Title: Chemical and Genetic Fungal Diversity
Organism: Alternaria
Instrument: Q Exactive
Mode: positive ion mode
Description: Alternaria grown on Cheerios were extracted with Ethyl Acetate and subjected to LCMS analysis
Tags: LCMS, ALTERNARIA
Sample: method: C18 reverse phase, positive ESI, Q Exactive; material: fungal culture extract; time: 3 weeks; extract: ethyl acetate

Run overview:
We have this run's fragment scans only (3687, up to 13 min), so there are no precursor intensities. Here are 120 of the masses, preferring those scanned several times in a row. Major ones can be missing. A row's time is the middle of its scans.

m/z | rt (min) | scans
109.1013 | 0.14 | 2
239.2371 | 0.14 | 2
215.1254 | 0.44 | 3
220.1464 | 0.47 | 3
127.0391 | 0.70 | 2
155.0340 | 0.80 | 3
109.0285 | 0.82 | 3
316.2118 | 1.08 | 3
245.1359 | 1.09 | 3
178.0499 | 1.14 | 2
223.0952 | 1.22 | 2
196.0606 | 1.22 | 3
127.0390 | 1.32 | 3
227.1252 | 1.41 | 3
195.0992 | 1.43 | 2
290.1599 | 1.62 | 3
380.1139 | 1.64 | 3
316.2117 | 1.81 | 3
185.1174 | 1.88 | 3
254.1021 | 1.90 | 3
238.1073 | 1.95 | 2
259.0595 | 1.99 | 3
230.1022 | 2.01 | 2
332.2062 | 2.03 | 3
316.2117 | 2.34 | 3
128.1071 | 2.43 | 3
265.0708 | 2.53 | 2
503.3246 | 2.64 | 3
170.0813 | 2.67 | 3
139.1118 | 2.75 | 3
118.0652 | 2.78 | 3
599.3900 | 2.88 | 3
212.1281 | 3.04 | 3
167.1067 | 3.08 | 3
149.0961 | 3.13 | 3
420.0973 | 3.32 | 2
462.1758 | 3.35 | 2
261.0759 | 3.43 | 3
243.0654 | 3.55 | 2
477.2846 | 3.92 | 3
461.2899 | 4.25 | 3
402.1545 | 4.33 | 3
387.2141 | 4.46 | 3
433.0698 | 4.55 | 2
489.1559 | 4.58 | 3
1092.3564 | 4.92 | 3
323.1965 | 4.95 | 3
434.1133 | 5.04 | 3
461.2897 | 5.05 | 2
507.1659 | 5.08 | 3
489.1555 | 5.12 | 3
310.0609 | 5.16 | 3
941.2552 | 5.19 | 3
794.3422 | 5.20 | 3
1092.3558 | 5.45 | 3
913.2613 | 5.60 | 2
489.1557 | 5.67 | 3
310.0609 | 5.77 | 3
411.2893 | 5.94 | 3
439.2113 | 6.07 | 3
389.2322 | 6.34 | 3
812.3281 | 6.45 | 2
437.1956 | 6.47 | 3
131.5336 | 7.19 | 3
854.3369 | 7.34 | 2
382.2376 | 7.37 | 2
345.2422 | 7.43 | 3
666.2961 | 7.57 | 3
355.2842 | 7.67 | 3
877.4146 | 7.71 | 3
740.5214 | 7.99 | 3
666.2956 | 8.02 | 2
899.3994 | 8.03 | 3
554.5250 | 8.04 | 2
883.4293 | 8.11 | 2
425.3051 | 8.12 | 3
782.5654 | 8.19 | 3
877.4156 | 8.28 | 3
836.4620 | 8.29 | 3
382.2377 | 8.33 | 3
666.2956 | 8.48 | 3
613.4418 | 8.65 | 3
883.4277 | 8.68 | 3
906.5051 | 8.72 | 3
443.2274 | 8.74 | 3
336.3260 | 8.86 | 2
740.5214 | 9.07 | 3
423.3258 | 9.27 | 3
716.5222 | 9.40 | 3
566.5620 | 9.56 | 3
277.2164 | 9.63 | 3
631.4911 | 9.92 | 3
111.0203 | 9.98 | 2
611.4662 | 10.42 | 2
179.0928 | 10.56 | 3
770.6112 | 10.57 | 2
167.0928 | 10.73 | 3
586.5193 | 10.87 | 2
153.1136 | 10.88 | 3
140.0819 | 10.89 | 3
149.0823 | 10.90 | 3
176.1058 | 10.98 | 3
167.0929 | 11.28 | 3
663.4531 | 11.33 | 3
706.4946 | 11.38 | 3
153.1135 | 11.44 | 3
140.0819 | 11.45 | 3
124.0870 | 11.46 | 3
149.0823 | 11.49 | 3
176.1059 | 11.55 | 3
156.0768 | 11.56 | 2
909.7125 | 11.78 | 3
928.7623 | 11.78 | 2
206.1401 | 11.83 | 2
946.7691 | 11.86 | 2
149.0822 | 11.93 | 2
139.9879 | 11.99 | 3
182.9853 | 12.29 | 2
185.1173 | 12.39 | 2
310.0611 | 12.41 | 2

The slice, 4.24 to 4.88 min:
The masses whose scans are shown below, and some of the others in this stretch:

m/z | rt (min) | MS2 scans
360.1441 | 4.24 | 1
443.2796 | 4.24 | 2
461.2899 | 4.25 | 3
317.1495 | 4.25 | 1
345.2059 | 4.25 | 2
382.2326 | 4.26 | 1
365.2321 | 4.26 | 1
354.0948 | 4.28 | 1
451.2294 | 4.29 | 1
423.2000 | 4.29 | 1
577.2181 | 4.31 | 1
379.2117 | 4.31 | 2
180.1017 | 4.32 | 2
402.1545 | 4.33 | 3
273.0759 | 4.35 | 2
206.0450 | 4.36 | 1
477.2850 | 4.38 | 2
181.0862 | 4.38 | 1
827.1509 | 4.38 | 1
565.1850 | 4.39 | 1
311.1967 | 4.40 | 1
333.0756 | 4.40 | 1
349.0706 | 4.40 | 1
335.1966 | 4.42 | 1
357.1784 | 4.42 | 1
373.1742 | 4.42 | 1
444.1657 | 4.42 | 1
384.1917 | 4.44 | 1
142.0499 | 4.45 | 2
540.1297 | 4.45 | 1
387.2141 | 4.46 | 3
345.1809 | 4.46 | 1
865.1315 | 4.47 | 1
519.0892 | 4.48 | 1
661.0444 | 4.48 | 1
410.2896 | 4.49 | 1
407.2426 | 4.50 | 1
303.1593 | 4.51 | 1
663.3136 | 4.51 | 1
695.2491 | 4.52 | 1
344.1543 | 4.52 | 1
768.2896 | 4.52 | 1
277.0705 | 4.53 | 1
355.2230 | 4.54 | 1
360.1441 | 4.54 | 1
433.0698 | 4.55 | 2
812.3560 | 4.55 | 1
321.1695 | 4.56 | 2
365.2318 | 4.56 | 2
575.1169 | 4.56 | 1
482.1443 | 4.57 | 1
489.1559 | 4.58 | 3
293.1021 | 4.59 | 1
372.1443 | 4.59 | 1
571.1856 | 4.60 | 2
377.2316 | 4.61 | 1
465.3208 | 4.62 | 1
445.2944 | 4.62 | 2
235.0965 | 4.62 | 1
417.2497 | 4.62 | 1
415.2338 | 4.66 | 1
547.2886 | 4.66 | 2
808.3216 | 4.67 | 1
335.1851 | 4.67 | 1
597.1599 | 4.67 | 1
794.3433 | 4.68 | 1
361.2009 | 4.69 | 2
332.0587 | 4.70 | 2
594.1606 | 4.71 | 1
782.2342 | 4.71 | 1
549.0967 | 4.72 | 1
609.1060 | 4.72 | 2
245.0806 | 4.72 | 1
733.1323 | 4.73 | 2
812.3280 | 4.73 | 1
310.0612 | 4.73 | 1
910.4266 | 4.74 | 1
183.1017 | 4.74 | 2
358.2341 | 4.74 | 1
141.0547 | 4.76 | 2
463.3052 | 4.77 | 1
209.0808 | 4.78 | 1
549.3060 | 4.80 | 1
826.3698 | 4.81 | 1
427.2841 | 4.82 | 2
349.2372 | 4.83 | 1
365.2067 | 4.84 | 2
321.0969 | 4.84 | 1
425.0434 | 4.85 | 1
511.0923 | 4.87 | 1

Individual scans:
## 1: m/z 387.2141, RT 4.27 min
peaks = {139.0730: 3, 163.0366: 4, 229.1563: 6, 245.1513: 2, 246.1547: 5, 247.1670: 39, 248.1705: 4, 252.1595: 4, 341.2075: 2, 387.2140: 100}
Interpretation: C21H32NaO5+; most likely C21H32O5 as [M+Na]+. No structure assigned.
Peaks:
139.0730 = C6H12NaO2+
163.0366 = C7H8NaO3+
229.1563 = C14H22NaO+ loss of C7H10O4
245.1513 = C14H22NaO2+ loss of C7H10O3
247.1670 = C14H24NaO2+ loss of C7H8O3
387.2140 = precursor
Candidates for C21H32O5 [M+Na]+, with the chance of each:
Talarolutin B, CC1CC(=O)C2=C(O1)OC1(C)CCC3C(C)(C)C(O)CC(O)C3(C)C1C2 (20%)
Tricycloalternarene 6a, CC(CCC(O)C(C)(C)O)C1=CCC2(C)OC3=C(CC12)C(=O)CCC3O (11%)
Tricycloalternarene E, CC(CO)CCCC(C)C1=CCC2(C)OC3=C(CC12O)C(=O)C(O)CC3 (11%)
Tricycloalternarene 6b, CC(CCC(O)C(C)(C)O)C1=CCC2(C)OC3=C(CC12)C(=O)C(O)CC3 (8%)
none of these (50%)

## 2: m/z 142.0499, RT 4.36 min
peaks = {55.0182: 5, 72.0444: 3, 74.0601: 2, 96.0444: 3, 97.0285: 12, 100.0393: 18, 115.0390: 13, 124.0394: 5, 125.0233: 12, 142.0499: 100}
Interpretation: C6H8NO3+; most likely C6H7NO3 as [M+H]+. No structure assigned.
Peaks:
55.0182 = C3H3O+ loss of C3H5NO2
72.0444 = C3H6NO+ loss of C3H2O2
96.0444 = C5H6NO+ loss of CH2O2
97.0285 = C5H5O2+ loss of CH3NO
100.0393 = C4H6NO2+ loss of C2H2O
115.0390 = C5H7O3+ loss of HCN
124.0394 = C6H6NO2+ loss of H2O
125.0233 = C6H5O3+ loss of NH3
142.0499 = precursor
Candidates for C6H7NO3 [M+H]+, with the chance of each:
azepane-2,4,5-trione, O=C1CC(=O)C(=O)CCN1 (6%)
4-acetyl-3-hydroxy-1,2-dihydropyrrol-5-one, CC(=O)C1=C(O)CNC1=O (4%)
4-hydroxy-6-oxo-2,3-dihydro-1H-pyridine-5-carbaldehyde, O=CC1=C(O)CCNC1=O (3%)
3-acetyl-4-hydroxy-1,2-dihydropyrrol-5-one, CC(=O)C1=C(O)C(=O)NC1 (3%)
none of these (84%)

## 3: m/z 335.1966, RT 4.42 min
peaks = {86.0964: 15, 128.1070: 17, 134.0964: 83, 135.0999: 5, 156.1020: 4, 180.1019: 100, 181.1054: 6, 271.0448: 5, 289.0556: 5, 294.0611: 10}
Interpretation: C18H27N2O4+; most likely C18H26N2O4 as [M+H]+. No structure assigned.
Peaks:
86.0964 = C5H12N+
128.1070 = C7H14NO+
134.0964 = C9H12N+
156.1020 = C8H14NO2+ loss of C10H13NO2
180.1019 = C10H14NO2+ loss of C8H13NO2
Candidates for C18H26N2O4 [M+H]+, with the chance of each:
Simplicilliumtide H, CCC(C)C(NC(C)=O)C(=O)N(C)C(Cc1ccccc1)C(=O)O (24%)
CC(=O)NC(CC(C)C)C(=O)N(C)C(Cc1ccccc1)C(=O)O (in silico) (6%)
none of these (70%)

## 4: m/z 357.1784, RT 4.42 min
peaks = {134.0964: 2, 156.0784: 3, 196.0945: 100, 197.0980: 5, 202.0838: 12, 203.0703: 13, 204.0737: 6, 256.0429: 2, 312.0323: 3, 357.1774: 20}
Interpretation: Elutes with scan 3, and the two masses fit one molecule, C18H26N2O4, as [M+H]+ there and [M+Na]+ here. The ion is then C18H26N2NaO4+.
Peaks:
196.0945 = C8H15NNaO3+ loss of C10H11NO
202.0838 = C10H13NNaO2+ loss of C8H13NO2
203.0703 = C12H11O3+ loss of C6H15N2NaO
357.1774 = precursor
Candidates for C18H26N2O4 [M+Na]+, with the chance of each:
Simplicilliumtide H, CCC(C)C(NC(C)=O)C(=O)N(C)C(Cc1ccccc1)C(=O)O (28%)
CC(=O)NC(CC(C)C)C(=O)N(C)C(Cc1ccccc1)C(=O)O (in silico) (10%)
CC(NC(=O)C(C)(C)C)C(=O)N(C)C(Cc1ccccc1)C(=O)O (6%)
none of these (56%)

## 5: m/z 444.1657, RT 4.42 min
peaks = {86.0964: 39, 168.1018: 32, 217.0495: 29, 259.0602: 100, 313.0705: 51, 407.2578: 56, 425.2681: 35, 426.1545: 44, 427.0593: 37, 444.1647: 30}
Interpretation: C23H26NO8+; most likely C23H25NO8 as [M+H]+. No structure assigned.
Peaks:
86.0964 = C5H12N+
168.1018 = C9H14NO2+
217.0495 = C12H9O4+
259.0602 = C14H11O5+ loss of C9H15NO3
313.0705 = C17H13O6+ loss of C6H13NO2
426.1545 = C23H24NO7+ loss of H2O
444.1647 = precursor

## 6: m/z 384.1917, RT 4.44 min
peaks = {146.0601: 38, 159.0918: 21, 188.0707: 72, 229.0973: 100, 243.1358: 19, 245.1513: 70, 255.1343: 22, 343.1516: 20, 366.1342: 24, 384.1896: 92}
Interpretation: C21H26N3O4+; most likely C21H25N3O4 as [M+H]+. No structure assigned.
Peaks:
146.0601 = C9H8NO+
159.0918 = C10H11N2+
188.0707 = C11H10NO2+ loss of C10H16N2O2
229.0973 = C13H13N2O2+ loss of C8H13NO2
243.1358 = C14H17N3O+•
255.1343 = C12H19N2O4+ loss of C9H7N
343.1516 = C18H21N3O4+•
384.1896 = precursor

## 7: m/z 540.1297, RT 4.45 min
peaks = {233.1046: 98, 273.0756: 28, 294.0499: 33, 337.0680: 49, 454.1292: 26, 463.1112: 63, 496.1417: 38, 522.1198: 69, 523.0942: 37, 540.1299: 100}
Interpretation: Ion formula C30H22NO9+; adduct and structure open. A better scan would help confirm this.

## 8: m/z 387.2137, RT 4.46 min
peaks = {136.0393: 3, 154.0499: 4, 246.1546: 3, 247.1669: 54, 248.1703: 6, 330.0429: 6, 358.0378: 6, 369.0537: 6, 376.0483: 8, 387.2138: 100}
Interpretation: C21H32NaO5+; most likely C21H32O5 as [M+Na]+. No structure assigned.
Peaks:
247.1669 = C14H24NaO2+ loss of C7H8O3
387.2138 = precursor

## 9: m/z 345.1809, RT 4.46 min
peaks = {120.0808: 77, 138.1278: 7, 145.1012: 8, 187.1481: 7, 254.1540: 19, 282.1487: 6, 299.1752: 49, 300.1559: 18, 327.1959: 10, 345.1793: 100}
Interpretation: Ion formula C19H25N2O4+; adduct and structure open.
Peaks:
120.0808 = C8H10N+
138.1278 = C9H16N+
145.1012 = C11H13+
187.1481 = C14H19+ loss of C5H6N2O4
254.1540 = C17H20NO+ loss of C2H5NO3
282.1487 = C18H20NO2+ loss of CH5NO2
299.1752 = C18H23N2O2+ loss of CH2O2
345.1793 = precursor

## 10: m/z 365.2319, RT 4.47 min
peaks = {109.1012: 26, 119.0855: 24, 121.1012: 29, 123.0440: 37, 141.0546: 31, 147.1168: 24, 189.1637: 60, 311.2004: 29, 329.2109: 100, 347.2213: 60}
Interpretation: Ion formula C21H33O5+; adduct and structure open.
Peaks:
109.1012 = C8H13+
119.0855 = C9H11+
121.1012 = C9H13+
123.0440 = C7H7O2+
141.0546 = C7H9O3+
147.1168 = C11H15+
189.1637 = C14H21+ loss of C7H12O5
311.2004 = C21H27O2+ loss of 3 H2O
329.2109 = C21H29O3+ loss of 2 H2O
347.2213 = C21H31O4+ loss of H2O

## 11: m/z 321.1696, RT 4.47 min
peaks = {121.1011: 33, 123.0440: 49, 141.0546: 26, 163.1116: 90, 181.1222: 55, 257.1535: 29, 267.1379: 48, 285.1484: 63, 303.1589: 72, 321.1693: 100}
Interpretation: C18H25O5+; most likely C18H24O5 as [M+H]+. No structure assigned.
Peaks:
121.1011 = C9H13+
123.0440 = C7H7O2+ loss of C11H18O3
141.0546 = C7H9O3+ loss of C11H16O2
163.1116 = C11H15O+ loss of C7H10O4
181.1222 = C11H17O2+ loss of C7H8O3
257.1535 = C17H21O2+ loss of CH2O2 + H2O
267.1379 = C18H19O2+ loss of 3 H2O
285.1484 = C18H21O3+ loss of 2 H2O
303.1589 = C18H23O4+ loss of H2O
321.1693 = precursor
Candidates for C18H24O5 [M+H]+, with the chance of each:
CC12CCC3C(CCC4(O)C(O)C(=O)C=CC34O)C1CCC2=O (4%)
Tricycloalternarene L, CC(CCC(=O)O)C1=CCC2(C)OC3=C(CC12)C(=O)CCC3O (3%)
Tricycloalternarene a, CC(CCC(=O)O)C1=CCC2(C)OC3=C(CC12)C(=O)C(O)CC3 (3%)
none of these (90%)

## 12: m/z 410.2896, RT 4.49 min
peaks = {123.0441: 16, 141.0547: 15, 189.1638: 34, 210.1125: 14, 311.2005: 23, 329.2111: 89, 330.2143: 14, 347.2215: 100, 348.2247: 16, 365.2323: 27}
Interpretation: C23H40NO5+; most likely C23H36O5 as [M+NH4]+. No structure assigned.
Peaks:
123.0441 = C7H7O2+
141.0547 = C7H9O3+
189.1638 = C14H21+
210.1125 = C11H16NO3+
311.2005 = C21H27O2+
329.2111 = C21H29O3+
347.2215 = C21H31O4+
365.2323 = C21H33O5+ loss of C2H7N

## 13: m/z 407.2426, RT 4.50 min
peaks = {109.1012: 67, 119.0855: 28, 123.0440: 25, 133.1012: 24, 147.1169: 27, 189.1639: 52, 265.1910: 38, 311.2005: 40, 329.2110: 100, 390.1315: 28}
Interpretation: C23H35O6+; most likely C23H34O6 as [M+H]+. No structure assigned.
Peaks:
109.1012 = C8H13+
119.0855 = C9H11+
123.0440 = C7H7O2+
133.1012 = C10H13+
147.1169 = C11H15+
189.1639 = C14H21+
311.2005 = C21H27O2+
329.2110 = C21H29O3+ loss of C2H6O3

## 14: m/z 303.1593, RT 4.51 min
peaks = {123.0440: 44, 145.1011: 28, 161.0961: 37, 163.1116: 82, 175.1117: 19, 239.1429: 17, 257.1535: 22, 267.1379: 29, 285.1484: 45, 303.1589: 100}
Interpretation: Comes out with scan 11, and the two masses fit one molecule, C18H24O5, as [M+H]+ there and [M+H-H2O]+ here. So this ion is probably C18H23O4+.
Peaks:
123.0440 = C7H7O2+ loss of C11H16O2
145.1011 = C11H13+ loss of C7H10O4
161.0961 = C11H13O+ loss of C7H10O3
163.1116 = C11H15O+ loss of C7H8O3
175.1117 = C12H15O+ loss of C6H8O3
239.1429 = C17H19O+ loss of CH2O2 + H2O
257.1535 = C17H21O2+ loss of CH2O2
267.1379 = C18H19O2+ loss of 2 H2O
285.1484 = C18H21O3+ loss of H2O
303.1589 = precursor

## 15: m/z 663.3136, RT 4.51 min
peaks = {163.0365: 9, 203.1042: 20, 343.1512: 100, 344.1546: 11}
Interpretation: Comes out with scan 11, and the two masses fit one molecule, C18H24O5, as [M+H]+ there and [2M+Na]+ here. So this ion is probably C36H48NaO10+.
Peaks:
163.0365 = C7H8NaO3+
203.1042 = C11H16NaO2+
343.1512 = C18H24NaO5+

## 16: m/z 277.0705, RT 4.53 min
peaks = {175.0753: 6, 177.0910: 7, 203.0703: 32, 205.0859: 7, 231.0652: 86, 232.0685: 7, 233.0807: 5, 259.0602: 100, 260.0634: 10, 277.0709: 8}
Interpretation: C14H13O6+; most likely C14H12O6 as [M+H]+. No structure assigned.
Peaks:
175.0753 = C11H11O2+ loss of C3H2O4
177.0910 = C11H13O2+ loss of C3O4
203.0703 = C12H11O3+ loss of C2H2O3
205.0859 = C12H13O3+ loss of C2O3
231.0652 = C13H11O4+ loss of CH2O2
233.0807 = C13H13O4+ loss of CO2
259.0602 = C14H11O5+ loss of H2O
277.0709 = precursor

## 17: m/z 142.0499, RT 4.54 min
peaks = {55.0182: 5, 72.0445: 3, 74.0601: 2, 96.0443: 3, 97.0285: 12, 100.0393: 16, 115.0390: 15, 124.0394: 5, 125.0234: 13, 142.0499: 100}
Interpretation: C6H8NO3+; most likely C6H7NO3 as [M+H]+. No structure assigned.
Peaks:
55.0182 = C3H3O+ loss of C3H5NO2
72.0445 = C3H6NO+ loss of C3H2O2
96.0443 = C5H6NO+ loss of CH2O2
97.0285 = C5H5O2+ loss of CH3NO
100.0393 = C4H6NO2+ loss of C2H2O
115.0390 = C5H7O3+ loss of HCN
124.0394 = C6H6NO2+ loss of H2O
125.0234 = C6H5O3+ loss of NH3
142.0499 = precursor
Candidates for C6H7NO3 [M+H]+, with the chance of each:
azepane-2,4,5-trione, O=C1CC(=O)C(=O)CCN1 (6%)
4-acetyl-3-hydroxy-1,2-dihydropyrrol-5-one, CC(=O)C1=C(O)CNC1=O (4%)
4-hydroxy-6-oxo-2,3-dihydro-1H-pyridine-5-carbaldehyde, O=CC1=C(O)CCNC1=O (3%)
3-acetyl-4-hydroxy-1,2-dihydropyrrol-5-one, CC(=O)C1=C(O)C(=O)NC1 (3%)
none of these (84%)

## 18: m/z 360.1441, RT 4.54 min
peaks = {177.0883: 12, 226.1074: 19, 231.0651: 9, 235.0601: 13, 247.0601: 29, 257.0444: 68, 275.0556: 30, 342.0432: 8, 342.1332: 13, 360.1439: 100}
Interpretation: C19H22NO6+; most likely C19H21NO6 as [M+H]+. No structure assigned.
Peaks:
226.1074 = C11H16NO4+ loss of C8H6O2
231.0651 = C13H11O4+ loss of C6H11NO2
235.0601 = C12H11O5+ loss of C7H11NO
247.0601 = C13H11O5+ loss of C6H11NO
257.0444 = C14H9O5+ loss of C5H13NO
275.0556 = C14H11O6+ loss of C5H11N
342.1332 = C19H20NO5+ loss of H2O
360.1439 = precursor

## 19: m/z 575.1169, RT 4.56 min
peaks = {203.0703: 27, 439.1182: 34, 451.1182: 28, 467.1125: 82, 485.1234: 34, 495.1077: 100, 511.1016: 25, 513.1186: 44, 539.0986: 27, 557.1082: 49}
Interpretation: C30H23O12+; most likely C30H22O12 as [M+H]+. No structure assigned.
Peaks:
203.0703 = C12H11O3+
439.1182 = C27H19O6+ loss of C3H4O6
451.1182 = C28H19O6+ loss of C2H4O6
467.1125 = C28H19O7+ loss of C2H4O5
485.1234 = C28H21O8+ loss of C2H2O4
495.1077 = C29H19O8+ loss of CH4O4
511.1016 = C29H19O9+ loss of CH2O2 + H2O
513.1186 = C29H21O9+ loss of CH2O3
539.0986 = C30H19O10+ loss of 2 H2O
557.1082 = C30H21O11+ loss of H2O

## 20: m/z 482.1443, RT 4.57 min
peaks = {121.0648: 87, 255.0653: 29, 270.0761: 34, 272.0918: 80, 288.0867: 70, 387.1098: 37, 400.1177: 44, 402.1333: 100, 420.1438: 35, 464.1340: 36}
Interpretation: Best ion formula, uncertain: C25H24NO9+.
Peaks:
121.0648 = C8H9O+
255.0653 = C15H11O4+
270.0761 = C15H12NO4+
272.0918 = C15H14NO4+
288.0867 = C15H14NO5+ loss of C10H10O4
387.1098 = C23H17NO5+•
400.1177 = C24H18NO5+
402.1333 = C24H20NO5+ loss of CH4O4
420.1438 = C24H22NO6+ loss of CH2O3
464.1340 = C25H22NO8+ loss of H2O

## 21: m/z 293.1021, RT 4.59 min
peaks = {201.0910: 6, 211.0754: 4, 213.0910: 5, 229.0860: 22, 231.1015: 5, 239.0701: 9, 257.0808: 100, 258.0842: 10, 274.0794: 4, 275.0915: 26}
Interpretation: Putatively Altenuene (C15H16O6, [M+H]+): COc1cc(O)c2c(c1)C1=CC(O)C(O)CC1(C)OC2=O.
Peaks:
201.0910 = C13H13O2+ loss of C2H4O4
211.0754 = C14H11O2+
213.0910 = C14H13O2+ loss of CH4O4
229.0860 = C14H13O3+ loss of CH2O2 + H2O
231.1015 = C14H15O3+ loss of CH2O3
239.0701 = C15H11O3+ loss of 3 H2O
257.0808 = C15H13O4+ loss of 2 H2O
275.0915 = C15H15O5+ loss of H2O

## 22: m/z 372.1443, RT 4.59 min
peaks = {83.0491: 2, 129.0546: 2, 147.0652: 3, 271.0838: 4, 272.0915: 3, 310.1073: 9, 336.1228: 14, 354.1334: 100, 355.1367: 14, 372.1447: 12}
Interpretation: C20H22NO6+; most likely C20H21NO6 as [M+H]+. No structure assigned.
Peaks:
310.1073 = C18H16NO4+ loss of C2H6O2
336.1228 = C20H18NO4+ loss of 2 H2O
354.1334 = C20H20NO5+ loss of H2O
372.1447 = precursor

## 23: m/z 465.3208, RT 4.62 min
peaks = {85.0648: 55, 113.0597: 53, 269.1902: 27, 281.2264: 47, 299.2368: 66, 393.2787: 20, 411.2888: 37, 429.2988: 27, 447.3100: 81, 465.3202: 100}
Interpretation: Ion formula C27H45O6+; adduct and structure open.
Peaks:
85.0648 = C5H9O+
113.0597 = C6H9O2+
299.2368 = C21H31O+ loss of C6H14O5
393.2787 = C27H37O2+
411.2888 = C27H39O3+ loss of 3 H2O
429.2988 = C27H41O4+ loss of 2 H2O
447.3100 = C27H43O5+ loss of H2O
465.3202 = precursor

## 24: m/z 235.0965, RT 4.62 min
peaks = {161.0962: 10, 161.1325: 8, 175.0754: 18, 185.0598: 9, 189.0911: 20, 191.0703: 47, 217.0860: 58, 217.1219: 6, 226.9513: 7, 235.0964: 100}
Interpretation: C13H15O4+; most likely C13H14O4 as [M+H]+. No structure assigned.
Peaks:
161.0962 = C11H13O+ loss of C2H2O3
175.0754 = C11H11O2+ loss of C2H4O2
185.0598 = C12H9O2+
189.0911 = C12H13O2+ loss of CH2O2
191.0703 = C11H11O3+ loss of C2H4O
217.0860 = C13H13O3+ loss of H2O
235.0964 = precursor

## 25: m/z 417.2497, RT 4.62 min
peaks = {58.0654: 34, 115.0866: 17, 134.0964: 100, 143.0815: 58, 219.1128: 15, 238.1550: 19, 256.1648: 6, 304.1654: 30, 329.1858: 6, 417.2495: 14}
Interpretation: C22H33N4O4+; most likely C22H32N4O4 as [M+H]+. No structure assigned.
Peaks:
58.0654 = C3H8N+
115.0866 = C5H11N2O+
134.0964 = C9H12N+
143.0815 = C6H11N2O2+
219.1128 = C12H15N2O2+ loss of C10H18N2O2
238.1550 = C12H20N3O2+ loss of C10H13NO2
256.1648 = C12H22N3O3+ loss of C10H11NO
304.1654 = C16H22N3O3+ loss of C6H11NO
329.1858 = C19H25N2O3+ loss of C3H8N2O
417.2495 = precursor
Candidates for C22H32N4O4 [M+H]+, with the chance of each:
CC(C)CC1N=C(O)C(C)N(C)C(=O)CN=C(O)C(Cc2ccccc2)N(C)C1=O (14%)
CC(C)CC1NC(=O)C(Cc2ccccc2)N(C)C(=O)CNC(=O)C(C)N(C)C1=O (in silico) (3%)
none of these (83%)

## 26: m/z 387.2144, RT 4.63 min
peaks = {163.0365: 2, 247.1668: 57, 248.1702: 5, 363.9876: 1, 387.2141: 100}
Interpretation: C21H32NaO5+; most likely C21H32O5 as [M+Na]+. No structure assigned.
Peaks:
163.0365 = C7H8NaO3+
247.1668 = C14H24NaO2+ loss of C7H8O3
387.2141 = precursor
Candidates for C21H32O5 [M+Na]+, with the chance of each:
Talarolutin B, CC1CC(=O)C2=C(O1)OC1(C)CCC3C(C)(C)C(O)CC(O)C3(C)C1C2 (22%)
Tricycloalternarene 6a, CC(CCC(O)C(C)(C)O)C1=CCC2(C)OC3=C(CC12)C(=O)CCC3O (11%)
Tricycloalternarene E, CC(CO)CCCC(C)C1=CCC2(C)OC3=C(CC12O)C(=O)C(O)CC3 (11%)
Tricycloalternarene 6b, CC(CCC(O)C(C)(C)O)C1=CCC2(C)OC3=C(CC12)C(=O)C(O)CC3 (8%)
none of these (48%)

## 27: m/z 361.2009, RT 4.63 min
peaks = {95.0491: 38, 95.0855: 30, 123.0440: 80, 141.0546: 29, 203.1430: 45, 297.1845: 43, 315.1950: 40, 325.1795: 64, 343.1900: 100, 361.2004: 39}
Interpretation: Ion formula C21H29O5+; adduct and structure open.
Peaks:
95.0491 = C6H7O+
95.0855 = C7H11+
123.0440 = C7H7O2+
141.0546 = C7H9O3+
203.1430 = C14H19O+ loss of C7H10O4
297.1845 = C20H25O2+ loss of CH2O2 + H2O
315.1950 = C20H27O3+ loss of CH2O2
325.1795 = C21H25O3+ loss of 2 H2O
343.1900 = C21H27O4+ loss of H2O
361.2004 = precursor

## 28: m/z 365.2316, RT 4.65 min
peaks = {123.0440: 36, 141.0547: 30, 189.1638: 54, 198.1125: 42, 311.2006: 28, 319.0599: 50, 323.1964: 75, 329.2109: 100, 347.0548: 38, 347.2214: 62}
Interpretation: C21H33O5+; most likely C21H32O5 as [M+H]+. No structure assigned.
Peaks:
123.0440 = C7H7O2+
141.0547 = C7H9O3+
189.1638 = C14H21+ loss of C7H12O5
311.2006 = C21H27O2+ loss of 3 H2O
329.2109 = C21H29O3+ loss of 2 H2O
347.2214 = C21H31O4+ loss of H2O

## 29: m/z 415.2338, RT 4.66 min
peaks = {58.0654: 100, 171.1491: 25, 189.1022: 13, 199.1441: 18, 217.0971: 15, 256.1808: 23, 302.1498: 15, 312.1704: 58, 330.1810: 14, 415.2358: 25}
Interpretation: C22H30N4O4, seen as [M+H]+. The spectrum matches Tentoxin, CC(C)CC1NC(=O)C(C)N(C)C(=O)CNC(=O)C(=Cc2ccccc2)N(C)C1=O (MSI level 2). Regioisomers cannot be ruled out by MS2.
Peaks:
58.0654 = C3H8N+
171.1491 = C9H19N2O+
189.1022 = C11H13N2O+
199.1441 = C10H19N2O2+
217.0971 = C12H13N2O2+ loss of C10H18N2O2
256.1808 = C16H22N3+ loss of C6H9NO4
302.1498 = C16H20N3O3+ loss of C6H11NO
312.1704 = C18H22N3O2+ loss of C4H9NO2
330.1810 = C18H24N3O3+ loss of C4H7NO
415.2358 = precursor

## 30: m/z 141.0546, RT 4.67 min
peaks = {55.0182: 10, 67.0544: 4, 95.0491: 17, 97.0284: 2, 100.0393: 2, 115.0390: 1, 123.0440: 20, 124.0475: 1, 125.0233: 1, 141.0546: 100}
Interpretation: Ion formula C7H9O3+; adduct and structure open.
Peaks:
55.0182 = C3H3O+ loss of C4H6O2
67.0544 = C5H7+ loss of C2H2O3
95.0491 = C6H7O+ loss of CH2O2
97.0284 = C5H5O2+ loss of C2H4O
115.0390 = C5H7O3+ loss of C2H2
123.0440 = C7H7O2+ loss of H2O
125.0233 = C6H5O3+ loss of CH4
141.0546 = precursor

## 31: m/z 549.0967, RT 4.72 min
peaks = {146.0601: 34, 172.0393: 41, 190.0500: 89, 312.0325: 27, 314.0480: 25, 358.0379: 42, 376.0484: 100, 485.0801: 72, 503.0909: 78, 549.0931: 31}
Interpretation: Neutral losses: CH2O2 to 503.0909, CH2O2 + H2O to 485.0801. Candidate ion formulas, none certain: C27H21N2O9S+ 0.63. If right, neutral C27H20N2O9S, [M+H]+. If C27H21N2O9S+: assigned ions: 503.0909 C26H19N2O7S+, 485.0801 C26H17N2O6S+, 376.0484 C17H14NO7S+, 358.0379 C17H12NO6S+, 314.0480 C16H12NO4S+, 312.0325 C16H10NO4S+, 190.0500 C10H8NO3+, 172.0393 C10H6NO2+, 146.0601 C9H8NO+.

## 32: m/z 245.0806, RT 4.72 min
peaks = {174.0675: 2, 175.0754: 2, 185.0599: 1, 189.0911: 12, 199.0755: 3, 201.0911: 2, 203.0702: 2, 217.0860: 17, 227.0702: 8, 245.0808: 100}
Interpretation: Ion formula C14H13O4+; adduct and structure open.
Peaks:
174.0675 = C11H10O2+•
175.0754 = C11H11O2+ loss of C3H2O2
185.0599 = C12H9O2+ loss of C2H4O2
189.0911 = C12H13O2+ loss of C2O2
199.0755 = C13H11O2+ loss of CH2O2
201.0911 = C13H13O2+ loss of CO2
203.0702 = C12H11O3+ loss of C2H2O
217.0860 = C13H13O3+ loss of CO
227.0702 = C14H11O3+ loss of H2O
245.0808 = precursor

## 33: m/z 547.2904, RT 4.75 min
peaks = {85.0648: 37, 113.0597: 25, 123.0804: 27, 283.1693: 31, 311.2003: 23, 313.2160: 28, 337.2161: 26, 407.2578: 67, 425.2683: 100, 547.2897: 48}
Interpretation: Best ion formula, uncertain: C30H43O9+.
Peaks:
85.0648 = C5H9O+
113.0597 = C6H9O2+
123.0804 = C8H11O+
283.1693 = C19H23O2+
311.2003 = C21H27O2+
313.2160 = C21H29O2+
337.2161 = C23H29O2+
407.2578 = C27H35O3+ loss of C3H8O6
425.2683 = C27H37O4+ loss of C3H6O5
547.2897 = precursor

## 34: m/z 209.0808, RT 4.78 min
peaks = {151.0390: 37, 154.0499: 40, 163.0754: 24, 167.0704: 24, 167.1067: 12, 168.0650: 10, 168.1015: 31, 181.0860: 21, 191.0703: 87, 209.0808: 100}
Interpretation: C11H13O4+; most likely C11H12O4 as [M+H]+. No structure assigned.
Peaks:
151.0390 = C8H7O3+ loss of C3H6O
163.0754 = C10H11O2+ loss of CH2O2
167.0704 = C9H11O3+ loss of C2H2O
181.0860 = C10H13O3+ loss of CO
191.0703 = C11H11O3+ loss of H2O
209.0808 = precursor
Candidates for C11H12O4 [M+H]+, with the chance of each:
Cc1cc(O)cc2c1C(=O)CC(C)(O)O2 (in silico) (6%)
1-(2,4-dihydroxy-6-methylphenyl)butane-1,3-dione, CC(=O)CC(=O)c1c(C)cc(O)cc1O (5%)
2,5-dihydroxy-2,8-dimethyl-3H-chromen-4-one, Cc1ccc(O)c2c1OC(C)(O)CC2=O (4%)
none of these (85%)

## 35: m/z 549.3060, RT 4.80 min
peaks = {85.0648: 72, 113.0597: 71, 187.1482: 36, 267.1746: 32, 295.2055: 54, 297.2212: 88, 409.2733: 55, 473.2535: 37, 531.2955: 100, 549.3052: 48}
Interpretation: Ion formula C30H45O9+; adduct and structure open.
Peaks:
85.0648 = C5H9O+
113.0597 = C6H9O2+
187.1482 = C14H19+
267.1746 = C19H23O+
295.2055 = C21H27O+
297.2212 = C21H29O+
409.2733 = C27H37O3+ loss of C3H8O6
473.2535 = C27H37O7+ loss of C3H8O2
531.2955 = C30H43O8+ loss of H2O
549.3052 = precursor

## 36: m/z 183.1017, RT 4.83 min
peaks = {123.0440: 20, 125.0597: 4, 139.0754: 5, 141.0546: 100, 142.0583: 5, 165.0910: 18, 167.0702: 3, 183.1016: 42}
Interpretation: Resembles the [M+H]+ spectrum of 2-Methyl-5-(prop-1-en-2-yl)cyclohex-3-enone (C=C(C)C1C=CC(C)C(=O)C1, m/z 151.1117); the precursor differs by +O2. 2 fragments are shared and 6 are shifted. Ion C10H15O3+, neutral C10H14O3. Most simply two more oxygens, position undetermined. The link is tentative.
Peaks:
123.0440 = C7H7O2+ loss of C3H8O
125.0597 = C7H9O2+ loss of C3H6O
139.0754 = C8H11O2+ loss of C2H4O
141.0546 = C7H9O3+ loss of C3H6
165.0910 = C10H13O2+ loss of H2O
183.1016 = precursor

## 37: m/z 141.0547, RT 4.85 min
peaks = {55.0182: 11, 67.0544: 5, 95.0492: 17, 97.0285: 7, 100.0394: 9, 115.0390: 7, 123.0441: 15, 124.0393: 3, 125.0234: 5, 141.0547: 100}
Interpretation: C7H9O3+; most likely C7H8O3 as [M+H]+. No structure assigned.
Peaks:
55.0182 = C3H3O+ loss of C4H6O2
67.0544 = C5H7+ loss of C2H2O3
95.0492 = C6H7O+ loss of CH2O2
97.0285 = C5H5O2+ loss of C2H4O
115.0390 = C5H7O3+ loss of C2H2
123.0441 = C7H7O2+ loss of H2O
125.0234 = C6H5O3+ loss of CH4
141.0547 = precursor

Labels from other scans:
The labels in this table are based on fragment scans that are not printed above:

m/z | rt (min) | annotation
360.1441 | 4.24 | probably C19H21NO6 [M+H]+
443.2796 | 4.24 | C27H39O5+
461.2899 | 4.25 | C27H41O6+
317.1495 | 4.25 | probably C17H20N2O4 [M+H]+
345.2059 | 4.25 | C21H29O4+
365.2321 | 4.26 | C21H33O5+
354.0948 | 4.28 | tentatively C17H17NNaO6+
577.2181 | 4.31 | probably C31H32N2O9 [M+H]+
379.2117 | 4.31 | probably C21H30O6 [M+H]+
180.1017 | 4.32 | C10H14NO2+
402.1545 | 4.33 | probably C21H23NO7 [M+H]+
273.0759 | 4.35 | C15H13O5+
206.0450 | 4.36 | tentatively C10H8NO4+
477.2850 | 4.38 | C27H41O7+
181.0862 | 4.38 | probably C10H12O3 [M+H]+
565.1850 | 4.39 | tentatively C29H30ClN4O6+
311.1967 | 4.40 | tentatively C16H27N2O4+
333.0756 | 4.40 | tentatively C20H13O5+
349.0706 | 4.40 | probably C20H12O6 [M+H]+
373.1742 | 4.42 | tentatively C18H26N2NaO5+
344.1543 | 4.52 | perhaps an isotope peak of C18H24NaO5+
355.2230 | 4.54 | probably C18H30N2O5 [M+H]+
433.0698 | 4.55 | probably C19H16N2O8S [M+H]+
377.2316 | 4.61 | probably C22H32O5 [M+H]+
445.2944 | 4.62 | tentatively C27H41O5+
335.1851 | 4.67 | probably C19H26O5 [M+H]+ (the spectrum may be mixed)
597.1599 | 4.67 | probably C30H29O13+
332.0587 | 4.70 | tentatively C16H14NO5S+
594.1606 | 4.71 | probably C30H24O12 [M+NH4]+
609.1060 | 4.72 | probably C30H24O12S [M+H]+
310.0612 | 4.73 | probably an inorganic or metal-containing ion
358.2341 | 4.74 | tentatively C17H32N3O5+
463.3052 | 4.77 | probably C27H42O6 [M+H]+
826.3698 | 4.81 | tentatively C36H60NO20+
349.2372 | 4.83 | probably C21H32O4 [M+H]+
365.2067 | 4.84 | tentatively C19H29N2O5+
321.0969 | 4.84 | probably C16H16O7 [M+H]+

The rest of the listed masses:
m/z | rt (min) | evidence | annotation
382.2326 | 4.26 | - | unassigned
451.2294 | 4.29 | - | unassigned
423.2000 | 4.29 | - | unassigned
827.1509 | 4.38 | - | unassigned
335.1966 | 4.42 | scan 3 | probably C18H26N2O4 [M+H]+
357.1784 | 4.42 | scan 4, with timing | probably [M+Na]+ of the molecule that gives 335.1966 (C18H26N2O4)
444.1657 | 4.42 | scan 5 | probably C23H25NO8 [M+H]+
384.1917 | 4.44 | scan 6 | probably C21H25N3O4 [M+H]+
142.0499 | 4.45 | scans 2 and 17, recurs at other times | probably C6H7NO3 [M+H]+ (perhaps background, or a peak's tail)
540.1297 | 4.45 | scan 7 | probably C30H22NO9+
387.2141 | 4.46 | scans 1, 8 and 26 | probably C21H32O5 [M+Na]+
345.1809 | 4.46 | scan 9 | C19H25N2O4+
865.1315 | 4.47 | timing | probably [2M+H]+ of the molecule that gives 433.0698 (C19H16N2O8S)
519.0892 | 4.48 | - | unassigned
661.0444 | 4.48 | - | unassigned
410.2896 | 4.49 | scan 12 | probably C23H36O5 [M+NH4]+
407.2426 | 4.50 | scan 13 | probably C23H34O6 [M+H]+
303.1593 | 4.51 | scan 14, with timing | probably [M+H-H2O]+ of the molecule that gives 321.1695 (C18H24O5)
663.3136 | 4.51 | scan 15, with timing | probably [2M+Na]+ of the molecule that gives 321.1695 (C18H24O5)
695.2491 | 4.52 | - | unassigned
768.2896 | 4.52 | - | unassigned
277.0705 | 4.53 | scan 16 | probably C14H12O6 [M+H]+
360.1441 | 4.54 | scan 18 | probably C19H21NO6 [M+H]+
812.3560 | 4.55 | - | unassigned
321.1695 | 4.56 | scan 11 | probably C18H24O5 [M+H]+
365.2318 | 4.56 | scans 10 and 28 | probably C21H32O5 [M+H]+
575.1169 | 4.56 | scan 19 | probably C30H22O12 [M+H]+
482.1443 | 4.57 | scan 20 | tentatively C25H24NO9+
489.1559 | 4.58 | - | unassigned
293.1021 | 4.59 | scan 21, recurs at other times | putatively Altenuene, C15H16O6 [M+H]+ (perhaps background, or a peak's tail)
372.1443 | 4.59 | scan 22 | probably C20H21NO6 [M+H]+
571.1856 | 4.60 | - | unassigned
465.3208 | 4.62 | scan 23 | C27H45O6+
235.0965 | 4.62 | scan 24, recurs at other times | probably C13H14O4 [M+H]+ (perhaps background, or a peak's tail)
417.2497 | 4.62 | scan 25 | probably C22H32N4O4 [M+H]+
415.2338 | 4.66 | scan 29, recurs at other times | putatively Tentoxin or an isomer, C22H30N4O4 [M+H]+ (perhaps background, or a peak's tail)
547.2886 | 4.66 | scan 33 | tentatively C30H43O9+
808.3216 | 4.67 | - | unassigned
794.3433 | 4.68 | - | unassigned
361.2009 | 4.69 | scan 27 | C21H29O5+
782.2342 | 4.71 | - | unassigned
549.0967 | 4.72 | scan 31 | unassigned
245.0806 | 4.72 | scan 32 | C14H13O4+
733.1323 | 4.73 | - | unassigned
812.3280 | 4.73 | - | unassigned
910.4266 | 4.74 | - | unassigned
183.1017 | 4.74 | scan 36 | probably C10H14O3 [M+H]+
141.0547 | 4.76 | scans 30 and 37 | probably C7H8O3 [M+H]+
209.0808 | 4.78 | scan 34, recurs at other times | probably C11H12O4 [M+H]+ (perhaps background, or a peak's tail)
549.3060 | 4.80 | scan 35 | C30H45O9+
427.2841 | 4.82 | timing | probably [M+H-2H2O]+ of the molecule that gives 463.3052 (C27H42O6)
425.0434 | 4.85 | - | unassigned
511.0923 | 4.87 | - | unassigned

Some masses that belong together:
- At 4.42 min, 2 masses probably come from one molecule, C18H26N2O4: 335.1966 [M+H]+ and 357.1784 [M+Na]+.
- At 4.55 min, 2 masses probably come from one molecule, C19H16N2O8S: 433.0698 [M+H]+ and 865.1315 [2M+H]+.
- At 4.56 min, 3 masses probably come from one molecule, C18H24O5: 321.1695 [M+H]+, 303.1593 [M+H-H2O]+ and 663.3136 [2M+Na]+.
- At 4.77 min, 2 masses probably come from one molecule, C27H42O6: 463.3052 [M+H]+ and 427.2841 [M+H-2H2O]+.